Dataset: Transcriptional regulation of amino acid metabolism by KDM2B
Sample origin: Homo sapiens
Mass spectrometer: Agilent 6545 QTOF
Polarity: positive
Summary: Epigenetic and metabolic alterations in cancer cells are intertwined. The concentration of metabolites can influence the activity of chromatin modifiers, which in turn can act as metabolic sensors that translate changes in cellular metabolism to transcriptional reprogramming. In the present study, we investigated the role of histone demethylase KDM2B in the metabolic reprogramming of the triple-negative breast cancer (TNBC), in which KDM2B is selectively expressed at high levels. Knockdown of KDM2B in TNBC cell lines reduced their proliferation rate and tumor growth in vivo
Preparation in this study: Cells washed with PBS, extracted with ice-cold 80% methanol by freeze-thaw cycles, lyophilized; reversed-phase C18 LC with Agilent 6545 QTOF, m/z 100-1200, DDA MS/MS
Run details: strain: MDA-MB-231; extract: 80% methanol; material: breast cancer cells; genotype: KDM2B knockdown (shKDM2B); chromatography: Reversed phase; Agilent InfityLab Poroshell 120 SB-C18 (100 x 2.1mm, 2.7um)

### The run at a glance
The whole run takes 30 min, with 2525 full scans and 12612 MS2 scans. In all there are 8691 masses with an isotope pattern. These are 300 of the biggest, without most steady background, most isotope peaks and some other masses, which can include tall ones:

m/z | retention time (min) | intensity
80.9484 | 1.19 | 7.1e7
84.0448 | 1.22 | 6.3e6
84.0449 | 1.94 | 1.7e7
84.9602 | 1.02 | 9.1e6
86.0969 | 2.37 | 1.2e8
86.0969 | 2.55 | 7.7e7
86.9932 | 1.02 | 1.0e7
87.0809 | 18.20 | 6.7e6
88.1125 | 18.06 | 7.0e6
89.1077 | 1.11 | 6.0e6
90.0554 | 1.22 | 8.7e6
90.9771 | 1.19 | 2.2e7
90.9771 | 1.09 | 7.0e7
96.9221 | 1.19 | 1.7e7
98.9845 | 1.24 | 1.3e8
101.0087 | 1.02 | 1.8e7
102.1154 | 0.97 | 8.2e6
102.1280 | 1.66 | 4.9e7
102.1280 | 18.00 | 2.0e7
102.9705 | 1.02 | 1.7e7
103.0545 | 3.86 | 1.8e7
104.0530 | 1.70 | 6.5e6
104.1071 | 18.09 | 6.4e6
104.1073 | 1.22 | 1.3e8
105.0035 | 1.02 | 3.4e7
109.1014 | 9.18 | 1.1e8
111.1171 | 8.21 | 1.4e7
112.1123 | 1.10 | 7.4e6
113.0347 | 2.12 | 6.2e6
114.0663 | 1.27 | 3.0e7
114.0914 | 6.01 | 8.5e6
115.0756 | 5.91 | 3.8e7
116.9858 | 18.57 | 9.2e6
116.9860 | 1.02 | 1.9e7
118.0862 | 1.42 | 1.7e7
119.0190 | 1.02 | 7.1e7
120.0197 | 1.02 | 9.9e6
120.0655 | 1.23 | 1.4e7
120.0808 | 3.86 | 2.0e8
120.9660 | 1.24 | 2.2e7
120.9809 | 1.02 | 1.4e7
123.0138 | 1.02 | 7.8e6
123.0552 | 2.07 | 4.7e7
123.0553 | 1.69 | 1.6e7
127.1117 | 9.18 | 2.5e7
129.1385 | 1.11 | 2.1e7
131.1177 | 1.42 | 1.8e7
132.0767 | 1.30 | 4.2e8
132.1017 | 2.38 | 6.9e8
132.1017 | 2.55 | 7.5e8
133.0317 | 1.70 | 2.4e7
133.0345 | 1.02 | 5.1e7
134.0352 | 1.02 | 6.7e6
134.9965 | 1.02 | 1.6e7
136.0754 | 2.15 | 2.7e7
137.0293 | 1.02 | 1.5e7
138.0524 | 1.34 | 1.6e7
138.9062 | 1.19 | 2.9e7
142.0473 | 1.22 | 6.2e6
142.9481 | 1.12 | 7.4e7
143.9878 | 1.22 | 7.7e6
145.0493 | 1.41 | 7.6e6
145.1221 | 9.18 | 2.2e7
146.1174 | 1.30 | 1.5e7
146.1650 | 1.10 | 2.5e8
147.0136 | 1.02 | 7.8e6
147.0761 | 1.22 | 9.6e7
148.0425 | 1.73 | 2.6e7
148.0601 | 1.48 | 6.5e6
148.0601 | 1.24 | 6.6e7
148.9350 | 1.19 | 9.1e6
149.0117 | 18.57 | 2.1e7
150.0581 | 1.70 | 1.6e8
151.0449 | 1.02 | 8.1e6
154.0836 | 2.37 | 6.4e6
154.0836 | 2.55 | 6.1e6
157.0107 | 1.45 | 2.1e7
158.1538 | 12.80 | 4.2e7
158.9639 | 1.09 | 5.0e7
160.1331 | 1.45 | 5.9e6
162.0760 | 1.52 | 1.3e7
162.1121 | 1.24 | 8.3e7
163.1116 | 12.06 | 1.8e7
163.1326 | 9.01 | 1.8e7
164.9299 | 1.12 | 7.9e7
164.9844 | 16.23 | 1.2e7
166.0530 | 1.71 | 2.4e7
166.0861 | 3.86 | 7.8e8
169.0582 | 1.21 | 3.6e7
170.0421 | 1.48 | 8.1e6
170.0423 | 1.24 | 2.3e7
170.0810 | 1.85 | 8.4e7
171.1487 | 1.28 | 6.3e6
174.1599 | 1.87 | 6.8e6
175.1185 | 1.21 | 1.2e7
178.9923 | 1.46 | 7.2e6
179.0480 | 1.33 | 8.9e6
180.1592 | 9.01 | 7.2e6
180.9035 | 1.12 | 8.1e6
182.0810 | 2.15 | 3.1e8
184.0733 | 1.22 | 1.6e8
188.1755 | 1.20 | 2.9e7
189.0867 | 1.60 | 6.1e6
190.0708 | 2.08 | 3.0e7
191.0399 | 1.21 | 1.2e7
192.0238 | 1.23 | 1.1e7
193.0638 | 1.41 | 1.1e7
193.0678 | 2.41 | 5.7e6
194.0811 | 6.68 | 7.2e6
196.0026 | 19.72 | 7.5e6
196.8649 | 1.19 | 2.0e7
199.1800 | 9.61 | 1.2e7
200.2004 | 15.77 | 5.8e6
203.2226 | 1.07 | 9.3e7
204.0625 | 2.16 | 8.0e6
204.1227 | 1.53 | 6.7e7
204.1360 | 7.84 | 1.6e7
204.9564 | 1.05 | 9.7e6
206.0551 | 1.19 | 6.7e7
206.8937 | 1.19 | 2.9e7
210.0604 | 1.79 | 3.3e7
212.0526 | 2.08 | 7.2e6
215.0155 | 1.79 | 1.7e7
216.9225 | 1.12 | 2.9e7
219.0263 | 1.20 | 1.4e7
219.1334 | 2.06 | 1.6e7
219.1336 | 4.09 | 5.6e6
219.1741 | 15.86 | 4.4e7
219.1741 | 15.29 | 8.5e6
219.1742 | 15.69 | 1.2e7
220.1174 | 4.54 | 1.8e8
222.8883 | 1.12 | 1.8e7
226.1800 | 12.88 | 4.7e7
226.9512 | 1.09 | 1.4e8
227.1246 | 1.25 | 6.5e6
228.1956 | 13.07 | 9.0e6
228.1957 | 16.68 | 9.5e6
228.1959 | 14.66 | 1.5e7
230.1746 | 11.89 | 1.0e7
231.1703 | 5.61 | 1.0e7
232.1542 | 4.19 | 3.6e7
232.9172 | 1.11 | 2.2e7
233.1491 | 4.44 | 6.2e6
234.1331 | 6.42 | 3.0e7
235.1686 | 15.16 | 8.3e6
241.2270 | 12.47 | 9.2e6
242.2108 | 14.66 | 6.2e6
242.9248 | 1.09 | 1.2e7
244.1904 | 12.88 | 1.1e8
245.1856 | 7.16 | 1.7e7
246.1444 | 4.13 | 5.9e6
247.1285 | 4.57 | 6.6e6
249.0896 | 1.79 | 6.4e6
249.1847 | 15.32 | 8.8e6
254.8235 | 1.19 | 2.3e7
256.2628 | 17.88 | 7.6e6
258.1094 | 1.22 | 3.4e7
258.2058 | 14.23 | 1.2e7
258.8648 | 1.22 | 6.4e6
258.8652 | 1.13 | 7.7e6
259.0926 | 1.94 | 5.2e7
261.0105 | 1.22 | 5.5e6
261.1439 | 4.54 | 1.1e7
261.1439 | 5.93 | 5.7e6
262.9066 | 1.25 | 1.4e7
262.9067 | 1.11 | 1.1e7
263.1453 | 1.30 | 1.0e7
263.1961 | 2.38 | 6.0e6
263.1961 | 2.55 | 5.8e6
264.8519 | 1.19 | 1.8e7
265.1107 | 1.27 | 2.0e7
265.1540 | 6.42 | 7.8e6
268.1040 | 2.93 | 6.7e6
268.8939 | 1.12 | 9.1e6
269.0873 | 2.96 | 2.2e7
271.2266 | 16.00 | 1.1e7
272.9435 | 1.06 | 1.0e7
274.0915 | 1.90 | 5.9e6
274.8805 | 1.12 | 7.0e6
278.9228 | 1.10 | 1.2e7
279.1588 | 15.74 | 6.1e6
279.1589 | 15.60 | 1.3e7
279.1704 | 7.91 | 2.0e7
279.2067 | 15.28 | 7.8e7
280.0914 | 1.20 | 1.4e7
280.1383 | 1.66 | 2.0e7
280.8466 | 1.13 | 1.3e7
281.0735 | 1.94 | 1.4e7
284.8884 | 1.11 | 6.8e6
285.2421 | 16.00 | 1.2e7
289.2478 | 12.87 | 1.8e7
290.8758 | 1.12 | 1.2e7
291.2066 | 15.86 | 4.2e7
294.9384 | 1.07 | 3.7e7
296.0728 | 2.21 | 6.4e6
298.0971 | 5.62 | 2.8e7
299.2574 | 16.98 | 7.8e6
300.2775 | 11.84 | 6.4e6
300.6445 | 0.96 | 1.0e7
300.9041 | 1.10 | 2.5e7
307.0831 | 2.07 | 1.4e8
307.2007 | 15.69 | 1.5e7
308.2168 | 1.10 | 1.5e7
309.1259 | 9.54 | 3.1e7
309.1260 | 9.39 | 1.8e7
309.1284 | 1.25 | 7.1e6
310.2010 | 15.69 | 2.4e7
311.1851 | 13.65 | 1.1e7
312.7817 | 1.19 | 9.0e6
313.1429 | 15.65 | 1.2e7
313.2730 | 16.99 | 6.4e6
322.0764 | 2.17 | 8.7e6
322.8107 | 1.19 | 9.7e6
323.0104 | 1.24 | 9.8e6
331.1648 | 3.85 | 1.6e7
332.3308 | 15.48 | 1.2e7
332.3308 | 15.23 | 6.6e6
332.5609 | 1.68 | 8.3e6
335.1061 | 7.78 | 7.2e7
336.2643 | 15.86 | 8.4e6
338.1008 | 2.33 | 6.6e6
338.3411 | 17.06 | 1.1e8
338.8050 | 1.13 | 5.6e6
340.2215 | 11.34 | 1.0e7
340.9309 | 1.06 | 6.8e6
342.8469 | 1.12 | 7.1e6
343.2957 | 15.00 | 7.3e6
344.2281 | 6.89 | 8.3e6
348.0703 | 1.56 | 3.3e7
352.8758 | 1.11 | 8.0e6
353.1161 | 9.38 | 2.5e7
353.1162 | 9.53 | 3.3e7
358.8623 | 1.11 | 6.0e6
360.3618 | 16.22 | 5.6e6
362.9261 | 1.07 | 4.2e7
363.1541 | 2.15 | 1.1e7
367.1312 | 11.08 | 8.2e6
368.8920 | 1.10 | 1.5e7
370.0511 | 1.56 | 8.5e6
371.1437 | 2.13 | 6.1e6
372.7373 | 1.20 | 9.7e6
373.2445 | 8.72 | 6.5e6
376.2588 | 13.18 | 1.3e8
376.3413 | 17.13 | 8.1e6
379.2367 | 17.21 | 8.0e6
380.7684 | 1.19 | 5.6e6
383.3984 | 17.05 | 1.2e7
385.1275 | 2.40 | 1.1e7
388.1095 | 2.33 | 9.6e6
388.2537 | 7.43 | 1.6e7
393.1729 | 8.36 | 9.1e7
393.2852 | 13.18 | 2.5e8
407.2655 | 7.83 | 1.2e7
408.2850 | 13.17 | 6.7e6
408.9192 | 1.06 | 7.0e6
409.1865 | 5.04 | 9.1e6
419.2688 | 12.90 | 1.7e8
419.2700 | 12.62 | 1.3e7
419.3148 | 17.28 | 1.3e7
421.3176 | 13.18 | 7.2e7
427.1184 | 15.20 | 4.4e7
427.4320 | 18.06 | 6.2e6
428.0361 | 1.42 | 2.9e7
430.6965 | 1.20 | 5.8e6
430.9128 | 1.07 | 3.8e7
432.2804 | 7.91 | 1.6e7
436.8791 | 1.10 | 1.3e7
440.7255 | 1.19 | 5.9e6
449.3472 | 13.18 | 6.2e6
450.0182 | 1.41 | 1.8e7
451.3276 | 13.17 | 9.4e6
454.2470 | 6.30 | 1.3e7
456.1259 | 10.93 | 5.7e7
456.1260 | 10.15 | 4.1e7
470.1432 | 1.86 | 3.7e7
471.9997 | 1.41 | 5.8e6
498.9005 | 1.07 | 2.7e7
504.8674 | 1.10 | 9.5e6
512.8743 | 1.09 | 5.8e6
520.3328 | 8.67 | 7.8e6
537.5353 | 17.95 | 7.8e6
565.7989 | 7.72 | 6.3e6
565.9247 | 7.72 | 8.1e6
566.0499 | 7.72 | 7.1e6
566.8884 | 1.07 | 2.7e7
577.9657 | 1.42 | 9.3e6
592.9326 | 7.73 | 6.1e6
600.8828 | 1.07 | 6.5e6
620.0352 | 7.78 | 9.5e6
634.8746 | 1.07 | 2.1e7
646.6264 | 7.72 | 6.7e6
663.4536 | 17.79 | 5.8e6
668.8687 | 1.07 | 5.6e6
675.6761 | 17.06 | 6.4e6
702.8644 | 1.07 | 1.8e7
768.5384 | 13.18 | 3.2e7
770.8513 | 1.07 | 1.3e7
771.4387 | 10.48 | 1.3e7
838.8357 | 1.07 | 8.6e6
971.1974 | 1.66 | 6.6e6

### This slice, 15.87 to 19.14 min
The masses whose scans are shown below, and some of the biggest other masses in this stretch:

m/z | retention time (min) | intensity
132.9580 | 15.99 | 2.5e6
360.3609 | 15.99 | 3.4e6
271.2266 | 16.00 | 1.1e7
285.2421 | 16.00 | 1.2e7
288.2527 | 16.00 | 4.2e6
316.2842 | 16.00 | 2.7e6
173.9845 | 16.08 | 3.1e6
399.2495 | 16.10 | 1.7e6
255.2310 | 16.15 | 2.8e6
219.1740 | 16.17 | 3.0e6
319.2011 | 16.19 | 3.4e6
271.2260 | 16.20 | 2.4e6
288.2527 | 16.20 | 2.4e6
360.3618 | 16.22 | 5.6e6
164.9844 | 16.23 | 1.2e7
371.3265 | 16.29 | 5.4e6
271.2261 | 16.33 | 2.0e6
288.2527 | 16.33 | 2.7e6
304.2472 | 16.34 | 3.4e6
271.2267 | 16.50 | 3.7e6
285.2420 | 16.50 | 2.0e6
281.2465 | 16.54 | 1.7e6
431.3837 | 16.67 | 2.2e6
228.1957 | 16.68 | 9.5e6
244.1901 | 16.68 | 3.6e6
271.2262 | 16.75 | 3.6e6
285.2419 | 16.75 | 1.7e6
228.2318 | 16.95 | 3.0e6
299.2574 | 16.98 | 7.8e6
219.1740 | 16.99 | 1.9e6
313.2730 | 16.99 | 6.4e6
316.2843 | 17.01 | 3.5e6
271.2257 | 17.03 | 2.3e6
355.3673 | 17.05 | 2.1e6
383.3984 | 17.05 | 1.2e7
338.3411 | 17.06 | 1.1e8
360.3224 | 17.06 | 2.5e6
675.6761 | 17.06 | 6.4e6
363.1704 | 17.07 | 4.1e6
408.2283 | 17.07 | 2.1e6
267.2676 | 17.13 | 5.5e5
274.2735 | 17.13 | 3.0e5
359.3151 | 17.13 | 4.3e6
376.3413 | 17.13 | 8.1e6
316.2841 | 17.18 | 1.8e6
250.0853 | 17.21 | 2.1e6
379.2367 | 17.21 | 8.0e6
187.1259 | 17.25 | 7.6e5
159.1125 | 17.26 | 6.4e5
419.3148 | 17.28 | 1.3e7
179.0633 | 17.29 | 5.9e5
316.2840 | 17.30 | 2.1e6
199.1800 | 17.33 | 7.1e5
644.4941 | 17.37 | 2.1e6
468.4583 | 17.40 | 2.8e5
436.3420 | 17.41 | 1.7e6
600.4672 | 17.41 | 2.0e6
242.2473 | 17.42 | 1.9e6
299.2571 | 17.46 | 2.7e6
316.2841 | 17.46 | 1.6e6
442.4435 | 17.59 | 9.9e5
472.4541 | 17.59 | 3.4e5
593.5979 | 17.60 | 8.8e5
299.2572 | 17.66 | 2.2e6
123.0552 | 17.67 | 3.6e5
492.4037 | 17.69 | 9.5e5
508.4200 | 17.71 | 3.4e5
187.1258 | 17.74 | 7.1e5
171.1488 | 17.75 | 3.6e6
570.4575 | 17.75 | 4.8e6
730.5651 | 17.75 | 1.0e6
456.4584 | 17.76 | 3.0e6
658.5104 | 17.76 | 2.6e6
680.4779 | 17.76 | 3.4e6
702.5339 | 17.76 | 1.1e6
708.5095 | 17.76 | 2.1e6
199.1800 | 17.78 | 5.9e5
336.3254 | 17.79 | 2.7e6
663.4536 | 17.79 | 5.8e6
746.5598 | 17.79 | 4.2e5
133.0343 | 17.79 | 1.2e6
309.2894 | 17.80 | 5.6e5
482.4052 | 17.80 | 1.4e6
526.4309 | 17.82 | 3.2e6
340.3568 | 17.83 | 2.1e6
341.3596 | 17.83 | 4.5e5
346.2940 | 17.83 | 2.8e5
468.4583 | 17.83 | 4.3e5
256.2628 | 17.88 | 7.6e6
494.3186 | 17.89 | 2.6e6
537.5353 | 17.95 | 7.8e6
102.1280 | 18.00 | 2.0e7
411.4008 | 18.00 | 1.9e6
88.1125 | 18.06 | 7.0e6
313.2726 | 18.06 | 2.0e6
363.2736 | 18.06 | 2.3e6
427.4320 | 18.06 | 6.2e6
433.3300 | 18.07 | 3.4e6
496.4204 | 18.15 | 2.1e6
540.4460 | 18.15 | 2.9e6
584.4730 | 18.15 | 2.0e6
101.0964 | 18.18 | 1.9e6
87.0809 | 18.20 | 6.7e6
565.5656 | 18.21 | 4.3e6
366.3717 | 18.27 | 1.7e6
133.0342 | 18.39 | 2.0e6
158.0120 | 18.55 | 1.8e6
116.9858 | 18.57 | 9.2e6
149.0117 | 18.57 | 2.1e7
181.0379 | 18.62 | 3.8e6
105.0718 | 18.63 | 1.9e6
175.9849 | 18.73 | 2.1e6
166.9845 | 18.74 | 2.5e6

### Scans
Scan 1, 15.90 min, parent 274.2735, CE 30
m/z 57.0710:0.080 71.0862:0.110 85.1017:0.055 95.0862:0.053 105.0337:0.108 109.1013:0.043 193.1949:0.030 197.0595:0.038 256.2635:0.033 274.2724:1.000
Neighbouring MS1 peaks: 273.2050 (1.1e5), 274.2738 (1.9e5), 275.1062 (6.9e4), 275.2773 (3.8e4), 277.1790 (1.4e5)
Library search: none. No formula scored well. Neutral losses: H2O to 256.2635. Small ions: 85.1017 C6H13+, 71.0862 C5H11+.

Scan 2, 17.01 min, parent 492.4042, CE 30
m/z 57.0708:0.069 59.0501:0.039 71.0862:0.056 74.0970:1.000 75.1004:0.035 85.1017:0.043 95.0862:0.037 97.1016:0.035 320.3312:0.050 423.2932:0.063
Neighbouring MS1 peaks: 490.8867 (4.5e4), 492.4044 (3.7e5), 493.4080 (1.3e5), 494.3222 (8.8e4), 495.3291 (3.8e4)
Best ion formula, uncertain: C30H54NO4+. (p = 0.82).
Peak assignments:
- 85.1017: C6H13+
- 71.0862: C5H11+
- 57.0708: C4H9+

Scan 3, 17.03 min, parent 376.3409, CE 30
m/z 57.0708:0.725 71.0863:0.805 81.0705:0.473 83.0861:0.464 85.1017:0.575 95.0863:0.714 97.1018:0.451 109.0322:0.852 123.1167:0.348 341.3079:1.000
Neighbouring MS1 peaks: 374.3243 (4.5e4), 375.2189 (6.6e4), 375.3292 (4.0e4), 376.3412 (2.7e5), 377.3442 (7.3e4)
The ion is C21H46NO4+. (p = 1.00). Likely class: Glycerolipids.
Peak assignments:
- 123.1167: C9H15+
- 97.1018: C7H13+
- 95.0863: C7H11+
- 85.1017: C6H13+
- 83.0861: C6H11+
- 81.0705: C6H9+
- 71.0863: C5H11+
- 57.0708: C4H9+

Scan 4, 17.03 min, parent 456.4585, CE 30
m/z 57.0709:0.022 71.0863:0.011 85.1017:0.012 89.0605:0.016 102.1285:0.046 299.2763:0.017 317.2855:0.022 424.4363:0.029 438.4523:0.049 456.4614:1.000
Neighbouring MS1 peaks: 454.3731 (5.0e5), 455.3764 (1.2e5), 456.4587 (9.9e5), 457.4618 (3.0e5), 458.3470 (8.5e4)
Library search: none. No formula scored well. Small ions: 102.1285 C6H16N+, 89.0605 C4H9O2+, 85.1017 C6H13+, 71.0863 C5H11+. Often a marker: 89.0605 (polyethylene glycol unit); isomers are possible.

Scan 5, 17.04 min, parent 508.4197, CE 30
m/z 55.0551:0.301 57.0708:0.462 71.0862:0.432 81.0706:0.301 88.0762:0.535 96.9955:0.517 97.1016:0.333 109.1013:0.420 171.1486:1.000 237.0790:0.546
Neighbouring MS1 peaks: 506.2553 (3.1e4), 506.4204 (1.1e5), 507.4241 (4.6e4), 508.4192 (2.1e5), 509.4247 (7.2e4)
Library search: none. No formula scored well. Small ions: 109.1013 C8H13+, 97.1016 C7H13+, 88.0762 C4H10NO+, 81.0706 C6H9+, 71.0862 C5H11+.

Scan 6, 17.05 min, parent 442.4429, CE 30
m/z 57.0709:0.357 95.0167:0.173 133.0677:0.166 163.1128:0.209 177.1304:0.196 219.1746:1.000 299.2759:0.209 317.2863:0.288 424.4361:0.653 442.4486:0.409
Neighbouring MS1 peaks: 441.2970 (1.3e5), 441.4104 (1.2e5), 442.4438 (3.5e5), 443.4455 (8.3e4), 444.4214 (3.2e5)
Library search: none. No formula scored well. Small ions: 163.1128 C11H15O+.

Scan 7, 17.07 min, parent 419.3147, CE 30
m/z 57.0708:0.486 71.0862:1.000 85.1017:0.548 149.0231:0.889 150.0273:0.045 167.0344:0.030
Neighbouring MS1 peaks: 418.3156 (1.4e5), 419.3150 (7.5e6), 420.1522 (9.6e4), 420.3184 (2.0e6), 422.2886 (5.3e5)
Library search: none. No formula scored well. Small ions: 85.1017 C6H13+, 71.0862 C5H11+.

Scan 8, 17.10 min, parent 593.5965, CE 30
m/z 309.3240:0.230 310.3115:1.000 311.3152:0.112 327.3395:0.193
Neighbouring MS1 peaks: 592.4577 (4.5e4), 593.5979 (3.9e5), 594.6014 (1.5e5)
[M+H]+ of C38H76N2O2; probably CCCCCCCCCCCCCCCCCC(=O)NCCNC(=O)CCCCCCCCCCCCCCCCC or a near isomer. (p = 0.75). Likely class: Fatty Acyls.
Peak assignments:
- 310.3115: C20H40NO+

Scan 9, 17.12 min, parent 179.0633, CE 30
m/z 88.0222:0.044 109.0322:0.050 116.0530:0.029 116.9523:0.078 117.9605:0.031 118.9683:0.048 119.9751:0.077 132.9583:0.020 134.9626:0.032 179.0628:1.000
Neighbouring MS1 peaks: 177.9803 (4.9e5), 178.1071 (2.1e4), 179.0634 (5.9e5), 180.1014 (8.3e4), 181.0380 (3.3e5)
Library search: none. No formula scored well.

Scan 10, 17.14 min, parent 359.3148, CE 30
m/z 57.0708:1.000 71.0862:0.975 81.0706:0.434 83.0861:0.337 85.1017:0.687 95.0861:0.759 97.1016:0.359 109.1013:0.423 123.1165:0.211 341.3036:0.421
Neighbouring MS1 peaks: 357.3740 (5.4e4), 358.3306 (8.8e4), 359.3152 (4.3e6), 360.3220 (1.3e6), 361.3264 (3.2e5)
C21H42O4, seen as [M+H]+: MG 18:0. Compound class: monoacylglycerol.
Peak assignments:
- 123.1165: C9H15+
- 109.1013: C8H13+
- 97.1016: C7H13+
- 95.0861: C7H11+
- 85.1017: C6H13+
- 83.0861: C6H11+
- 81.0706: C6H9+
- 71.0862: C5H11+
- 57.0708: C4H9+

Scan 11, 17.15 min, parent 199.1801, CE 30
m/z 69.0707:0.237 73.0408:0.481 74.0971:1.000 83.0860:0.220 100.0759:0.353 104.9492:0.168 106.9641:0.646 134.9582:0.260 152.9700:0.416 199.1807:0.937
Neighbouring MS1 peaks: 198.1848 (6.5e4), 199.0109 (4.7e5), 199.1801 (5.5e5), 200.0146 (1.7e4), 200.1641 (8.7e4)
Likely formula C11H22N2O ([M+H]+, ion C11H23N2O+). (p = 0.88).
Peak assignments:
- 199.1807: precursor
- 100.0759: C5H10NO+ (C6H13N lost)
- 83.0860: C6H11+
- 74.0971: C4H12N+
- 73.0408: C2H5N2O+
- 69.0707: C5H9+
Ranked candidates for C11H22N2O [M+H]+:
- 3-cyclohexyl-1,1-diethylurea, CCN(CC)C(=O)NC1CCCCC1, p=10%
- other, p=90%

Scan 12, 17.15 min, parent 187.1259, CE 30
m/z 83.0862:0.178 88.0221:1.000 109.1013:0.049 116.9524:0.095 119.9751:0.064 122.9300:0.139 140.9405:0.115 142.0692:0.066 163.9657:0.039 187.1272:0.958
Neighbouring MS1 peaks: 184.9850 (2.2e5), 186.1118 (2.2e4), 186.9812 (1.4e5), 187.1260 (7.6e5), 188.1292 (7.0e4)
Tentatively 3-cyclohexyl-1,1-dimethylthiourea, CN(C)C(=S)NC1CCCCC1 (C9H18N2S, [M+H]+). (p = 0.62).
Peak assignments:
- 187.1272: precursor
- 142.0692: C7H12NS+ (C2H7N lost)
- 109.1013: C8H13+ (CH6N2S lost)
- 88.0221: C3H6NS+ (C6H13N lost)
- 83.0862: C6H11+
Ranked candidates for C9H18N2S [M+H]+:
- 3-cyclohexyl-1,1-dimethylthiourea, CN(C)C(=S)NC1CCCCC1, p=62%
- other, p=38%

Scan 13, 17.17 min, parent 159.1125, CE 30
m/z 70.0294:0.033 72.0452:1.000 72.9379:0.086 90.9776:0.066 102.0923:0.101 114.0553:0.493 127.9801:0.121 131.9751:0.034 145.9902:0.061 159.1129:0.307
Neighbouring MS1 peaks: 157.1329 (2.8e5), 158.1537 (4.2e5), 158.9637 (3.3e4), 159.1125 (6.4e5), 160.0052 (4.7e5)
Tentatively N,N-dimethylmorpholine-4-carboxamide, CN(C)C(=O)N1CCOCC1 (C7H14N2O2, [M+H]+). (p = 0.54).
Peak assignments:
- 159.1129: precursor
- 114.0553: C5H8NO2+ (C2H7N lost)
- 102.0923: C5H12NO+ (C2H3NO lost)
- 72.0452: C3H6NO+ (C4H9NO lost)
Ranked candidates for C7H14N2O2 [M+H]+:
- N,N-dimethylmorpholine-4-carboxamide, CN(C)C(=O)N1CCOCC1, p=54%
- other, p=46%

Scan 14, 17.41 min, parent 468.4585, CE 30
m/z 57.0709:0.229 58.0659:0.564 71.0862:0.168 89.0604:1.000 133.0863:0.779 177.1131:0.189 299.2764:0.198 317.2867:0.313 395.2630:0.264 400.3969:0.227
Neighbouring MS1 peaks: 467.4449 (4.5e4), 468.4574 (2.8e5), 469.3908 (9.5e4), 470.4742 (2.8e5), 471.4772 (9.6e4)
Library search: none. No formula scored well. Small ions: 133.0863 C6H13O3+, 89.0604 C4H9O2+, 71.0862 C5H11+. Often a marker: 133.0863 (polyethylene glycol unit), 89.0604 (polyethylene glycol unit); isomers are possible.

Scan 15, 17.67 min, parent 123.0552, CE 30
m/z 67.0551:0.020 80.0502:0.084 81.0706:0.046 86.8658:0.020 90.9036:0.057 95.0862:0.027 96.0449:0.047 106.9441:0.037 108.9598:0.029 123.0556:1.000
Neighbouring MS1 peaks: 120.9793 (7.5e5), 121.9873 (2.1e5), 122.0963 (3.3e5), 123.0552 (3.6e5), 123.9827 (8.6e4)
Best ion formula, uncertain: C6H7N2O+. May be an in-source fragment.

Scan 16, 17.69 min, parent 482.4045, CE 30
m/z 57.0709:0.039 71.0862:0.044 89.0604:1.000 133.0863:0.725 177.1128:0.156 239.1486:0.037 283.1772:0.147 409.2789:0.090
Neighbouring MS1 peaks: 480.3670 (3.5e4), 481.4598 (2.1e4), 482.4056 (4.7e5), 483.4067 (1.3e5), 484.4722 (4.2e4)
Likely formula C25H52O7 ([M+NH4]+, ion C25H56NO7+). (p = 0.87). Likely class: Organooxygen compounds.
Peak assignments:
- 283.1772: C12H27O7+
- 71.0862: C5H11+
Ranked candidates for C25H52O7 [M+NH4]+:
- CCCCCCCCCCCCCOCCOCCOCCOCCOCCOCCO, p=27%
- CCCCCCCCCCCC(C)OCCOCCOCCOCCOCCOCCO (in silico), p=8%
- other, p=65%

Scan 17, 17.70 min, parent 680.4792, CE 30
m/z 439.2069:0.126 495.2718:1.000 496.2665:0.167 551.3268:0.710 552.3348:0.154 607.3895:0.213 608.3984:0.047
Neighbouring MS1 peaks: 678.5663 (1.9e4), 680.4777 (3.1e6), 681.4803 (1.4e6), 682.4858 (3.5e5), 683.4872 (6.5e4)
Best ion formula, uncertain: C42H67NO4P+. A better scan would help confirm this.

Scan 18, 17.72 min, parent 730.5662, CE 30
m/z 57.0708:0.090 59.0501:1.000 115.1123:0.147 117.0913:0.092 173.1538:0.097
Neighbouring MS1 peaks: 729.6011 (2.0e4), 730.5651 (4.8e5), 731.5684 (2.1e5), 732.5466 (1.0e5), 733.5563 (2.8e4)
Likely formula C37H76O12 ([M+NH4]+, ion C37H80NO12+). (p = 0.88). Likely class: Organooxygen compounds.
Peak assignments:
- 173.1538: C10H21O2+
- 117.0913: C6H13O2+
- 115.1123: C7H15O+
- 59.0501: C3H7O+
- 57.0708: C4H9+
Ranked candidates for C37H76O12 [M+NH4]+:
- CCCCOCC(C)OCC(C)OCC(C)OCC(C)OCC(C)OCC(C)OCC(C)OCC(C)OCC(C)OCC(C)OCC(C)O, p=35%
- CCCCOC(C)COC(C)COC(C)COC(C)COC(C)COC(C)COC(C)COC(C)COC(C)COC(C)COC(C)CO, p=20%
- CCCCOCCCOCCCOCCCOCCCOCCCOCCCOCCCOCCCOCCCOCCCOCCCO, p=3%
- other, p=42%

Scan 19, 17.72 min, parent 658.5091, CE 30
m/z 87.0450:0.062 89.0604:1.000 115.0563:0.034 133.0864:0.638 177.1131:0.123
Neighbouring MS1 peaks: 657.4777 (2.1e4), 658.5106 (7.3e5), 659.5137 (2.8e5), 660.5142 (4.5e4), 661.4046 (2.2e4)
Likely formula C33H68O11 ([M+NH4]+, ion C33H72NO11+). (p = 0.78). Likely class: Organooxygen compounds.
Peak assignments:
- 177.1131: C8H17O4+
- 133.0864: C6H13O3+
- 89.0604: C4H9O2+
- 87.0450: C4H7O2+
Ranked candidates for C33H68O11 [M+NH4]+:
- C13-Alcohol-10-ethoxylate, CCCCCCCCCCCCCOCCOCCOCCOCCOCCOCCOCCOCCOCCOCCO, p=23%
- CCCCCCCCCCCC(C)OCCOCCOCCOCCOCCOCCOCCOCCOCCOCCO, p=20%
- CC(C)CCCCCCCCCCOCCOCCOCCOCCOCCOCCOCCOCCOCCOCCO, p=5%
- other, p=52%

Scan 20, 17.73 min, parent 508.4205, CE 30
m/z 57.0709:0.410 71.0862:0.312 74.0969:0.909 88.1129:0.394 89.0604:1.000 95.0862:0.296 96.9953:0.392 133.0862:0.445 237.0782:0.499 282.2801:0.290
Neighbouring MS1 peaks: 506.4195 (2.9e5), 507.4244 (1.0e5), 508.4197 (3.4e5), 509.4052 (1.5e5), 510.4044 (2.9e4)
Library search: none. No formula scored well. Small ions: 133.0862 C6H13O3+, 95.0862 C7H11+, 89.0604 C4H9O2+, 88.1129 C5H14N+, 74.0969 C4H12N+, 71.0862 C5H11+. Often a marker: 133.0862 (polyethylene glycol unit), 89.0604 (polyethylene glycol unit); isomers are possible.

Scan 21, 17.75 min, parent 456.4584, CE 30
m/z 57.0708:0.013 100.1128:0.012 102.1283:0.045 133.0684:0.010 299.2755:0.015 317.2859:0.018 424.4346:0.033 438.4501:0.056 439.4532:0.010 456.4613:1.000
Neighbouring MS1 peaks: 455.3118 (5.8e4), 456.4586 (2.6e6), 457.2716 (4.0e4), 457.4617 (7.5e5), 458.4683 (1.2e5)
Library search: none. No formula scored well. Neutral losses: H2O to 438.4501, CH4O to 424.4346. Small ions: 102.1283 C6H16N+, 100.1128 C6H14N+.

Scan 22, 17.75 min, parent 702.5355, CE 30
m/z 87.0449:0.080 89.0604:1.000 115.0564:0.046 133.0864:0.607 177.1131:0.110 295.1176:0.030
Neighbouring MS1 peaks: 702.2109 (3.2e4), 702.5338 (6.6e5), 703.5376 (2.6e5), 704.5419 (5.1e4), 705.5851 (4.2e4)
Best ion formula, uncertain: C35H76NO12+. (p = 0.58).
Peak assignments:
- 177.1131: C8H17O4+
- 133.0864: C6H13O3+
- 89.0604: C4H9O2+
- 87.0449: C4H7O2+
Ranked candidates for C35H72O12 [M+NH4]+:
- CCCCCCCCCCCCCOCCOCCOCCOCCOCCOCCOCCOCCOCCOCCOCCO, p=41%
- other, p=59%

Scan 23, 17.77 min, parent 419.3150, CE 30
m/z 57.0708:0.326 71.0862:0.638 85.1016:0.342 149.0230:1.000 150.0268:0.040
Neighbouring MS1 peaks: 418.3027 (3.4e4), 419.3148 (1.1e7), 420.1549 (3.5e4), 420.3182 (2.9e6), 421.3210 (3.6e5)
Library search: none. No formula scored well. Small ions: 85.1016 C6H13+, 71.0862 C5H11+.

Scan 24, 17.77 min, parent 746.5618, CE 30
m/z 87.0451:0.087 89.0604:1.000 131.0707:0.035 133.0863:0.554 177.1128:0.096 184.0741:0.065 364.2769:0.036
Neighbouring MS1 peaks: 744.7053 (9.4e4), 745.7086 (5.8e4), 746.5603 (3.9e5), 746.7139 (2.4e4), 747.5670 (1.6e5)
Best ion formula, uncertain: C37H80NO13+. (p = 0.66). Likely class: Organooxygen compounds.
Peak assignments:
- 177.1128: C8H17O4+
- 133.0863: C6H13O3+
- 89.0604: C4H9O2+
- 87.0451: C4H7O2+
Ranked candidates for C37H76O13 [M+NH4]+:
- CCCCCCCCCCCCCOCCOCCOCCOCCOCCOCCOCCOCCOCCOCCOCCOCCO, p=16%
- CCCCCCCCCCCC(C)OCCOCCOCCOCCOCCOCCOCCOCCOCCOCCOCCOCCO (in silico), p=6%
- other, p=78%

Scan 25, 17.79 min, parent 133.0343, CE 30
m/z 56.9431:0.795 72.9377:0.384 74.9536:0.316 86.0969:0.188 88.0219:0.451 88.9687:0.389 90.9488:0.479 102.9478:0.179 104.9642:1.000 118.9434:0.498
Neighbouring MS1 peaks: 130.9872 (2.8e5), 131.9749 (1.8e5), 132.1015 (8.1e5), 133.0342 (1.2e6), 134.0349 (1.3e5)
Reads as inorganic or metal-containing ion. (p = 0.80)

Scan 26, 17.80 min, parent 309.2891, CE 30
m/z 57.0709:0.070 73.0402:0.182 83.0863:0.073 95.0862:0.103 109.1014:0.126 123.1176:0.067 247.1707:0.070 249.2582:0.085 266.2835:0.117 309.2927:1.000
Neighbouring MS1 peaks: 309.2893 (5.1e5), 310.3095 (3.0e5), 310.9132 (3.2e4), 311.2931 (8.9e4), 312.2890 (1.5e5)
Tentatively [(9Z,12Z)-octadeca-9,12-dienyl]urea, CCCCCC=CCC=CCCCCCCCCNC(N)=O or a related isomer (C19H36N2O, [M+H]+). (p = 0.59).
Peak assignments:
- 309.2927: precursor
- 249.2582: C18H33+ (CH4N2O lost)
- 123.1176: C9H15+
- 109.1014: C8H13+
- 95.0862: C7H11+
- 83.0863: C6H11+
- 73.0402: C2H5N2O+
- 57.0709: C4H9+

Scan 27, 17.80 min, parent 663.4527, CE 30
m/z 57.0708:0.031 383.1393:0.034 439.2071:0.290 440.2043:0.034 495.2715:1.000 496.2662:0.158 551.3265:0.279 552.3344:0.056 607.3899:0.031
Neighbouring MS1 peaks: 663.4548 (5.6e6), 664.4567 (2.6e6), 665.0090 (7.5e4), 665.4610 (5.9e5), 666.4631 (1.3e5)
Best ion formula, uncertain: C42H64O4P+. This ion alone may not settle the call. Much of the strong signal is not assigned to this ion.

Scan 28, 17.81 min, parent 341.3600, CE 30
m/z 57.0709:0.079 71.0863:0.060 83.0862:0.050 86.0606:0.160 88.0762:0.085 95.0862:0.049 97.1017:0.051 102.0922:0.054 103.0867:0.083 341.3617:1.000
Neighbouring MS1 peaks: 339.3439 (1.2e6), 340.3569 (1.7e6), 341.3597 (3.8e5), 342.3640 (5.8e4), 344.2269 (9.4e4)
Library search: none. No formula scored well. Small ions: 103.0867 C4H11N2O+, 102.0922 C5H12NO+, 97.1017 C7H13+, 95.0862 C7H11+, 88.0762 C4H10NO+, 86.0606 C4H8NO+, 83.0862 C6H11+, 71.0863 C5H11+.

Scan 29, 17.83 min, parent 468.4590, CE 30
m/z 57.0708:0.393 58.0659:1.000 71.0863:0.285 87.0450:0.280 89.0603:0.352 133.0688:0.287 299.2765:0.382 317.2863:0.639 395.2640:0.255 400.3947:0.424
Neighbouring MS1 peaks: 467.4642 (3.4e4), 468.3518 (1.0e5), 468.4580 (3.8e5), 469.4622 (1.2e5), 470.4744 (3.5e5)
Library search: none. No formula scored well. Small ions: 89.0603 C4H9O2+, 71.0863 C5H11+. Often a marker: 89.0603 (polyethylene glycol unit); isomers are possible.

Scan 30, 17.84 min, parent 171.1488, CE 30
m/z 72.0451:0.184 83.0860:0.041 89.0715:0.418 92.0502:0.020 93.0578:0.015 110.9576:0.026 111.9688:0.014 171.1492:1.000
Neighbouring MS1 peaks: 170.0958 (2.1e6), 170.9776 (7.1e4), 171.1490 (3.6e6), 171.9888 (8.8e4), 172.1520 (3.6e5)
Tentatively 3-Cyclohexyl-1,1-dimethylurea, CN(C)C(=O)NC1CCCCC1 (C9H18N2O, [M+H]+). (p = 0.65).
Peak assignments:
- 171.1492: precursor
- 92.0502: C6H6N+
- 89.0715: C3H9N2O+ (C6H10 lost)
- 83.0860: C6H11+ (C3H8N2O lost)
- 72.0451: C3H6NO+ (C6H13N lost)
Ranked candidates for C9H18N2O [M+H]+:
- 3-Cyclohexyl-1,1-dimethylurea, CN(C)C(=O)NC1CCCCC1, p=65%
- other, p=35%

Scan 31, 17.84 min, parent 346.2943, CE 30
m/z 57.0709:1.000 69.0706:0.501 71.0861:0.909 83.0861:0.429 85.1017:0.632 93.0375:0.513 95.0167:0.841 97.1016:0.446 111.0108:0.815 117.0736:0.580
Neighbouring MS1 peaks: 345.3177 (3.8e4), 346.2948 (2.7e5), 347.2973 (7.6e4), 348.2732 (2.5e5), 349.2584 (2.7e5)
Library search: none. No formula scored well. Small ions: 97.1016 C7H13+, 85.1017 C6H13+, 83.0861 C6H11+, 71.0861 C5H11+, 69.0706 C5H9+.

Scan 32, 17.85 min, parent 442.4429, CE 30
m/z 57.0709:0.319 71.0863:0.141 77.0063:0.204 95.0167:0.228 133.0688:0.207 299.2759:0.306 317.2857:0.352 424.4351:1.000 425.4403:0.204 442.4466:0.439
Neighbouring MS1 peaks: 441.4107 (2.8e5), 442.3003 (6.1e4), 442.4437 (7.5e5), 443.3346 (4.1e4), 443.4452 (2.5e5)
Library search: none. No formula scored well. Neutral losses: H2O to 424.4351. Small ions: 71.0863 C5H11+.

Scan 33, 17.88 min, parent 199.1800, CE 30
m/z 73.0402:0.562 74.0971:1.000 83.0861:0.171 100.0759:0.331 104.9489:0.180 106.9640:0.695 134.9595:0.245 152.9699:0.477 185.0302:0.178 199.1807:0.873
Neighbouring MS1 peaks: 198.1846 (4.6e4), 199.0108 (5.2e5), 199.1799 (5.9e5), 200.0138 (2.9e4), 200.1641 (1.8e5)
Likely formula C11H22N2O ([M+H]+, ion C11H23N2O+). (p = 0.88).
Peak assignments:
- 199.1807: precursor
- 100.0759: C5H10NO+ (C6H13N lost)
- 83.0861: C6H11+
- 74.0971: C4H12N+
- 73.0402: C2H5N2O+
Ranked candidates for C11H22N2O [M+H]+:
- 3-cyclohexyl-1,1-diethylurea, CCN(CC)C(=O)NC1CCCCC1, p=10%
- other, p=90%

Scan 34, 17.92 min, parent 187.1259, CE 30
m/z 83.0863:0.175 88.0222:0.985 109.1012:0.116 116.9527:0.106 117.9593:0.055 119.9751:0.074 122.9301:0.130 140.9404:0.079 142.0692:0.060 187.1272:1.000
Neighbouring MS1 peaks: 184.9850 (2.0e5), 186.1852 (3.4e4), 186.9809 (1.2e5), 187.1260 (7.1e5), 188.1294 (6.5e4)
Tentatively 3-cyclohexyl-1,1-dimethylthiourea, CN(C)C(=S)NC1CCCCC1 (C9H18N2S, [M+H]+). (p = 0.62).
Peak assignments:
- 187.1272: precursor
- 142.0692: C7H12NS+ (C2H7N lost)
- 109.1012: C8H13+ (CH6N2S lost)
- 88.0222: C3H6NS+ (C6H13N lost)
- 83.0863: C6H11+
Ranked candidates for C9H18N2S [M+H]+:
- 3-cyclohexyl-1,1-dimethylthiourea, CN(C)C(=S)NC1CCCCC1, p=62%
- other, p=38%

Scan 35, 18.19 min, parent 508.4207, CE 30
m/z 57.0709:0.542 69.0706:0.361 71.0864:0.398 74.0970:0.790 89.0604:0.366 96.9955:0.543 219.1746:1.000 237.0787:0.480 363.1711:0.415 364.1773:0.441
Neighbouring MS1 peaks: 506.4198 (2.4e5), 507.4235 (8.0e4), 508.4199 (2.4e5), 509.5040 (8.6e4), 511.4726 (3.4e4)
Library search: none. No formula scored well. Small ions: 89.0604 C4H9O2+, 74.0970 C4H12N+, 69.0706 C5H9+. Often a marker: 89.0604 (polyethylene glycol unit); isomers are possible.

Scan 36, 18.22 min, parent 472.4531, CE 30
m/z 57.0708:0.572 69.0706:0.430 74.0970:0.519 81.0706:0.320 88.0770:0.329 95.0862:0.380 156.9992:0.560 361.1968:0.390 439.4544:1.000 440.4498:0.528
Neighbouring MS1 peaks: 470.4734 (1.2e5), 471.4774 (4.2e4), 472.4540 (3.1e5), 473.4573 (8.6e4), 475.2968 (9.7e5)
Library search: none. No formula scored well. Small ions: 95.0862 C7H11+, 81.0706 C6H9+, 74.0970 C4H12N+, 69.0706 C5H9+.

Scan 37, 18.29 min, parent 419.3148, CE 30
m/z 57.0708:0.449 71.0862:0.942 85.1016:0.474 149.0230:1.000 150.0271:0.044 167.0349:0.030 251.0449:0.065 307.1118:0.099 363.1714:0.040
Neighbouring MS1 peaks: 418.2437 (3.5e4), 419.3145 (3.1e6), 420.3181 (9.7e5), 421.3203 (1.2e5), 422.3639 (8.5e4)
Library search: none. No formula scored well. Small ions: 85.1016 C6H13+, 71.0862 C5H11+.

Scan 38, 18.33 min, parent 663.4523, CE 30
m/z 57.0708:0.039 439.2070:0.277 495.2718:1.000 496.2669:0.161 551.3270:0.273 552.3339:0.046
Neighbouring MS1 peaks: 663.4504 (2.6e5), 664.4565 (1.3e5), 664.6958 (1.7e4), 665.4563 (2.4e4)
Best ion formula, uncertain: C42H64O4P+. The call may need more than this one scan. Much of the strong signal is not assigned to this ion.

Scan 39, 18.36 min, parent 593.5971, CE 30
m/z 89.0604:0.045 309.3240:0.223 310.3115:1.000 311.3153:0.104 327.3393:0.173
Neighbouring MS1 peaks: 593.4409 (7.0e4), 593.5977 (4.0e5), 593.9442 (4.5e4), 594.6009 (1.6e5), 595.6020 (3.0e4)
[M+H]+ of C38H76N2O2; probably CCCCCCCCCCCCCCCCCC(=O)NCCNC(=O)CCCCCCCCCCCCCCCCC or a near isomer. (p = 0.75). Likely class: Fatty Acyls.
Peak assignments:
- 310.3115: C20H40NO+

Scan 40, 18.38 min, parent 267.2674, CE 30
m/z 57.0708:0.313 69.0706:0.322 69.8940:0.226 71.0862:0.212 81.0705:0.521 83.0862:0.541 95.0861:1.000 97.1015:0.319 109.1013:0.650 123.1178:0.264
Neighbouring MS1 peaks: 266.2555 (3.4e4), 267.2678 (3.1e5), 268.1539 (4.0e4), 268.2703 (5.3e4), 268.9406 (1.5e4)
Tentatively the lipid FOH 18:2 (C18H34O, [M+H]+). (p = 0.52).
Peak assignments:
- 123.1178: C9H15+
- 109.1013: C8H13+
- 97.1015: C7H13+
- 95.0861: C7H11+
- 83.0862: C6H11+
- 81.0705: C6H9+
- 71.0862: C5H11+
- 69.0706: C5H9+
- 57.0708: C4H9+

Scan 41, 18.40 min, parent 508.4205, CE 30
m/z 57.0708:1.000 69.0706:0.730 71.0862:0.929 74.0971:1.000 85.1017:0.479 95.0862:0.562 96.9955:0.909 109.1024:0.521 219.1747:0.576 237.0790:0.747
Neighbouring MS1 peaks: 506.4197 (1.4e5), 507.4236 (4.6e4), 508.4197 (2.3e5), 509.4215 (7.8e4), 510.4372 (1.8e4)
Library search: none. No formula scored well. Small ions: 95.0862 C7H11+, 85.1017 C6H13+, 74.0971 C4H12N+, 71.0862 C5H11+, 69.0706 C5H9+.

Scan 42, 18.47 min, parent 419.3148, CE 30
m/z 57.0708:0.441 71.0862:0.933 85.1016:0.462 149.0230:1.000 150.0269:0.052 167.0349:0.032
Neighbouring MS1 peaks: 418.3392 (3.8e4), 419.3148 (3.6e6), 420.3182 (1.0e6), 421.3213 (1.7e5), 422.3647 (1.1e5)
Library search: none. No formula scored well. Small ions: 85.1016 C6H13+, 71.0862 C5H11+.

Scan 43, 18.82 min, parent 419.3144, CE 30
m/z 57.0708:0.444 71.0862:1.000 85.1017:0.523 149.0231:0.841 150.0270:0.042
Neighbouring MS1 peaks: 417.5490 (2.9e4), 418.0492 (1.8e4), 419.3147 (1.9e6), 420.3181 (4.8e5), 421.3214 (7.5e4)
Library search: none. No formula scored well. Small ions: 85.1017 C6H13+, 71.0862 C5H11+.

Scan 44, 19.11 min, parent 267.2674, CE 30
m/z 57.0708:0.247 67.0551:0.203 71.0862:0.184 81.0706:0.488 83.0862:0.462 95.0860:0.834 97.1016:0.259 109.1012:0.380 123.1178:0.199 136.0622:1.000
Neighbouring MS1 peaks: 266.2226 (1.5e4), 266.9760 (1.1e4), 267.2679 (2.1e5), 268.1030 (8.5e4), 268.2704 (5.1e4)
Likely formula C18H34O ([M+H]+, ion C18H35O+). (p = 0.73). Likely class: Fatty Acyls.
Peak assignments:
- 123.1178: C9H15+
- 109.1012: C8H13+
- 97.1016: C7H13+
- 95.0860: C7H11+
- 83.0862: C6H11+
- 81.0706: C6H9+
- 71.0862: C5H11+
- 67.0551: C5H7+
- 57.0708: C4H9+

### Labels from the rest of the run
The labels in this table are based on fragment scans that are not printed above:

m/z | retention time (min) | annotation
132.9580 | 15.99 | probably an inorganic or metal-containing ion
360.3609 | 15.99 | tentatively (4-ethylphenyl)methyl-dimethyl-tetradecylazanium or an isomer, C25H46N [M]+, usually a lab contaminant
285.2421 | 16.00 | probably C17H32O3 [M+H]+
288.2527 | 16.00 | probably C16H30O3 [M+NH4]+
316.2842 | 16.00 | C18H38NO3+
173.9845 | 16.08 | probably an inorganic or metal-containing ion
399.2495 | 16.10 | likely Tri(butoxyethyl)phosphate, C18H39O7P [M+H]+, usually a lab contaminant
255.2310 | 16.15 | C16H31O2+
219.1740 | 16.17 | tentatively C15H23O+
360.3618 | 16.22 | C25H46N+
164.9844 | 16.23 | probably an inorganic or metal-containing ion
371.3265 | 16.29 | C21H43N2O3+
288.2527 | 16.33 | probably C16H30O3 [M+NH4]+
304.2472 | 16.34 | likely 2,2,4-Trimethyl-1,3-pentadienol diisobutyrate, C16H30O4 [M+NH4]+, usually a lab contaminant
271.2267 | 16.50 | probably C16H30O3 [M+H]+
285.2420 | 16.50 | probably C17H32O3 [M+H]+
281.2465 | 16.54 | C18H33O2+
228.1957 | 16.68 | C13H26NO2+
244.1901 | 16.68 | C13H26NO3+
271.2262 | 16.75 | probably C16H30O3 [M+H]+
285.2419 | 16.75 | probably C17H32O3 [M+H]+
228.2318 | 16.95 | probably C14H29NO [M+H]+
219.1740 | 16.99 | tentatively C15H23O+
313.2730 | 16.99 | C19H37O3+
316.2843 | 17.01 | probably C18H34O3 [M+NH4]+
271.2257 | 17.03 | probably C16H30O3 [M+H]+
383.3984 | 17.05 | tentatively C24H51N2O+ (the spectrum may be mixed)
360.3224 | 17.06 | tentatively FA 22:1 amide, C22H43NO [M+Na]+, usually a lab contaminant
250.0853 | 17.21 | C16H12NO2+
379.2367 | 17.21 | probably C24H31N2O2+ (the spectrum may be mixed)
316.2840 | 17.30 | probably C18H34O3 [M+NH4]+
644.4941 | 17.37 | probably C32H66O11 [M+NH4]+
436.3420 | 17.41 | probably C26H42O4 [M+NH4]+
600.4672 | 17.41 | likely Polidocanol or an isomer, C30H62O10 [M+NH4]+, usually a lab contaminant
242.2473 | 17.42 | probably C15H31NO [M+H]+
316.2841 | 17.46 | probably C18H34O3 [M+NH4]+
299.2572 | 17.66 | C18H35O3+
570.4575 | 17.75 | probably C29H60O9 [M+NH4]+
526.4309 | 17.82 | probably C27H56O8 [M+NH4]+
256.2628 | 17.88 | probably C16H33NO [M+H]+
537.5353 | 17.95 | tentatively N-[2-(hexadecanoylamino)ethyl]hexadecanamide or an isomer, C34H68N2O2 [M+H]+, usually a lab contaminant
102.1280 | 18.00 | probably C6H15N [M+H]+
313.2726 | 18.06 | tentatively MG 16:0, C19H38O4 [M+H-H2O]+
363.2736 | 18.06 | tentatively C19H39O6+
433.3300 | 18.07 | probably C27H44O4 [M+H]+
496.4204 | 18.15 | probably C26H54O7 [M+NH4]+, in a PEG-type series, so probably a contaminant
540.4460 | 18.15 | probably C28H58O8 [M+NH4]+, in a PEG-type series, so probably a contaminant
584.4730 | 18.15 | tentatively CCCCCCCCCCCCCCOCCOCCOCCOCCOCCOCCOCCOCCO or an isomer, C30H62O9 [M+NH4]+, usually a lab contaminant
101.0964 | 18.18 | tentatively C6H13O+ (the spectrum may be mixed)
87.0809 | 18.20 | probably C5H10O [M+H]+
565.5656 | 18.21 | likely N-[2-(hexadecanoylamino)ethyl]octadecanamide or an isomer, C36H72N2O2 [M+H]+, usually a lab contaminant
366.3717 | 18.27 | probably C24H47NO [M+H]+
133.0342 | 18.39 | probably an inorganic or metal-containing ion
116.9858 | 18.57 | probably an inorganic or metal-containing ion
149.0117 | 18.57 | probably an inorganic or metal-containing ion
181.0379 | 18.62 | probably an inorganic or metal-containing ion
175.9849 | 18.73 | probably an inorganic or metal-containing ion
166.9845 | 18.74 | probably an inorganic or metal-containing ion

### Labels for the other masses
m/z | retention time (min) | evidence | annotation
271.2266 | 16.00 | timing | probably [M+H]+ of the molecule that gives 288.2527 (C16H30O3)
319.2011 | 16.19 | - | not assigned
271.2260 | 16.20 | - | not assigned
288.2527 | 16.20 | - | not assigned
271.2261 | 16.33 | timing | probably [M+H]+ of the molecule that gives 288.2527 (C16H30O3)
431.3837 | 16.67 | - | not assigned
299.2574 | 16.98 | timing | probably [M+H]+ of the molecule that gives 316.2843 (C18H34O3)
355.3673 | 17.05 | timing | probably [M+NH4]+ of the molecule that gives 360.3224 (tentatively FA 22:1 amide), usually a lab contaminant
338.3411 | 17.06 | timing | probably [M+H]+ of the molecule that gives 360.3224 (tentatively FA 22:1 amide), usually a lab contaminant
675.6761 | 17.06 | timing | probably [2M+H]+ of the molecule that gives 360.3224 (tentatively FA 22:1 amide), usually a lab contaminant
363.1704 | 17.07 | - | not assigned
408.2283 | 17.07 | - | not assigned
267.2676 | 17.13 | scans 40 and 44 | tentatively FOH 18:2, C18H34O [M+H]+
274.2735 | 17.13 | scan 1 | not assigned
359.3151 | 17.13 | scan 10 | putatively MG 18:0, C21H42O4 [M+H]+
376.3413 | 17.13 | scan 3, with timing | probably [M+NH4]+ of the molecule that gives 359.3151 (putatively MG 18:0)
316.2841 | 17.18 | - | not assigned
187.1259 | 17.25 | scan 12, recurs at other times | tentatively 3-cyclohexyl-1,1-dimethylthiourea, C9H18N2S [M+H]+ (perhaps background, or a peak's tail)
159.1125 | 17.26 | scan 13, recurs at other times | tentatively N,N-dimethylmorpholine-4-carboxamide, C7H14N2O2 [M+H]+ (perhaps background, or a peak's tail)
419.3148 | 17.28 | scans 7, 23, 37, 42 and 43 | not assigned
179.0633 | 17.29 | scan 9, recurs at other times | not assigned (perhaps background, or a peak's tail)
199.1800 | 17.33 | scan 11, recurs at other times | probably C11H22N2O [M+H]+ (perhaps background, or a peak's tail)
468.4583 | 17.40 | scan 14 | not assigned
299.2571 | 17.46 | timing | probably [M+H]+ of the molecule that gives 316.2841 (C18H34O3)
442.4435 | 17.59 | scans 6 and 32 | not assigned
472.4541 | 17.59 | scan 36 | not assigned
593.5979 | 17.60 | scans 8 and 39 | likely CCCCCCCCCCCCCCCCCC(=O)NCCNC(=O)CCCCCCCCCCCCCCCCC or an isomer, C38H76N2O2 [M+H]+, usually a lab contaminant
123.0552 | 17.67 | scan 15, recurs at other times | tentatively C6H7N2O+ (perhaps background, or a peak's tail)
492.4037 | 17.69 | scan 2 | tentatively C30H54NO4+
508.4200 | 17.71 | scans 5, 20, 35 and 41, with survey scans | probably an isotope peak of 506.4197
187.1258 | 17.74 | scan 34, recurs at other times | tentatively 3-cyclohexyl-1,1-dimethylthiourea, C9H18N2S [M+H]+ (perhaps background, or a peak's tail)
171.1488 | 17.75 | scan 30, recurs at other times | tentatively 3-Cyclohexyl-1,1-dimethylurea, C9H18N2O [M+H]+ (perhaps background, or a peak's tail)
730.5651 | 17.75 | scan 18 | probably C37H76O12 [M+NH4]+
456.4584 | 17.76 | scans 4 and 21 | not assigned
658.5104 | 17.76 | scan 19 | probably C33H68O11 [M+NH4]+
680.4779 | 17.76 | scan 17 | tentatively C42H67NO4P+
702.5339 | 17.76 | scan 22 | tentatively C35H76NO12+
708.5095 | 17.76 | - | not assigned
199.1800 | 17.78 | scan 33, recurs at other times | probably C11H22N2O [M+H]+ (perhaps background, or a peak's tail)
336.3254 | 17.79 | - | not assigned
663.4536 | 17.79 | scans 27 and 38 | tentatively C42H64O4P+ (the spectrum may be mixed)
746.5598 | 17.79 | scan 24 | tentatively C37H80NO13+
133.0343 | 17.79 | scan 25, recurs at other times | probably an inorganic or metal-containing ion (perhaps background, or a peak's tail)
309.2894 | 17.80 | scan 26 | tentatively [(9Z,12Z)-octadeca-9,12-dienyl]urea or an isomer, C19H36N2O [M+H]+
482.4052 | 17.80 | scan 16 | probably C25H52O7 [M+NH4]+
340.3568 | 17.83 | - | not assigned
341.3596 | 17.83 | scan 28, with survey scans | probably an isotope peak of 340.3568
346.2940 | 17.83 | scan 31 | not assigned
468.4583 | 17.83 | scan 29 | not assigned
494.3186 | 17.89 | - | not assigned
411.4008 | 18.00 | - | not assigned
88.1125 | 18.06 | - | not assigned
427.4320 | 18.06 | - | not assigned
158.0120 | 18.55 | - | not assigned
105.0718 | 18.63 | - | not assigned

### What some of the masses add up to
- At 16.00 min, 2 masses probably come from one molecule, C16H30O3: 288.2527 [M+NH4]+ and 271.2266 [M+H]+.
- At 16.33 min, 2 masses probably come from one molecule, C16H30O3: 288.2527 [M+NH4]+ and 271.2261 [M+H]+.
- At 17.01 min, 2 masses probably come from one molecule, C18H34O3: 316.2843 [M+NH4]+ and 299.2574 [M+H]+.
- At 17.06 min, 4 masses probably come from one molecule, tentatively FA 22:1 amide (C22H43NO), usually a lab contaminant: 360.3224 [M+Na]+, 338.3411 [M+H]+, 355.3673 [M+NH4]+ and 675.6761 [2M+H]+.
- At 17.13 min, 2 masses probably come from one molecule, putatively MG 18:0 (C21H42O4): 359.3151 [M+H]+ and 376.3413 [M+NH4]+.
- At 17.46 min, 2 masses probably come from one molecule, C18H34O3: 316.2841 [M+NH4]+ and 299.2571 [M+H]+.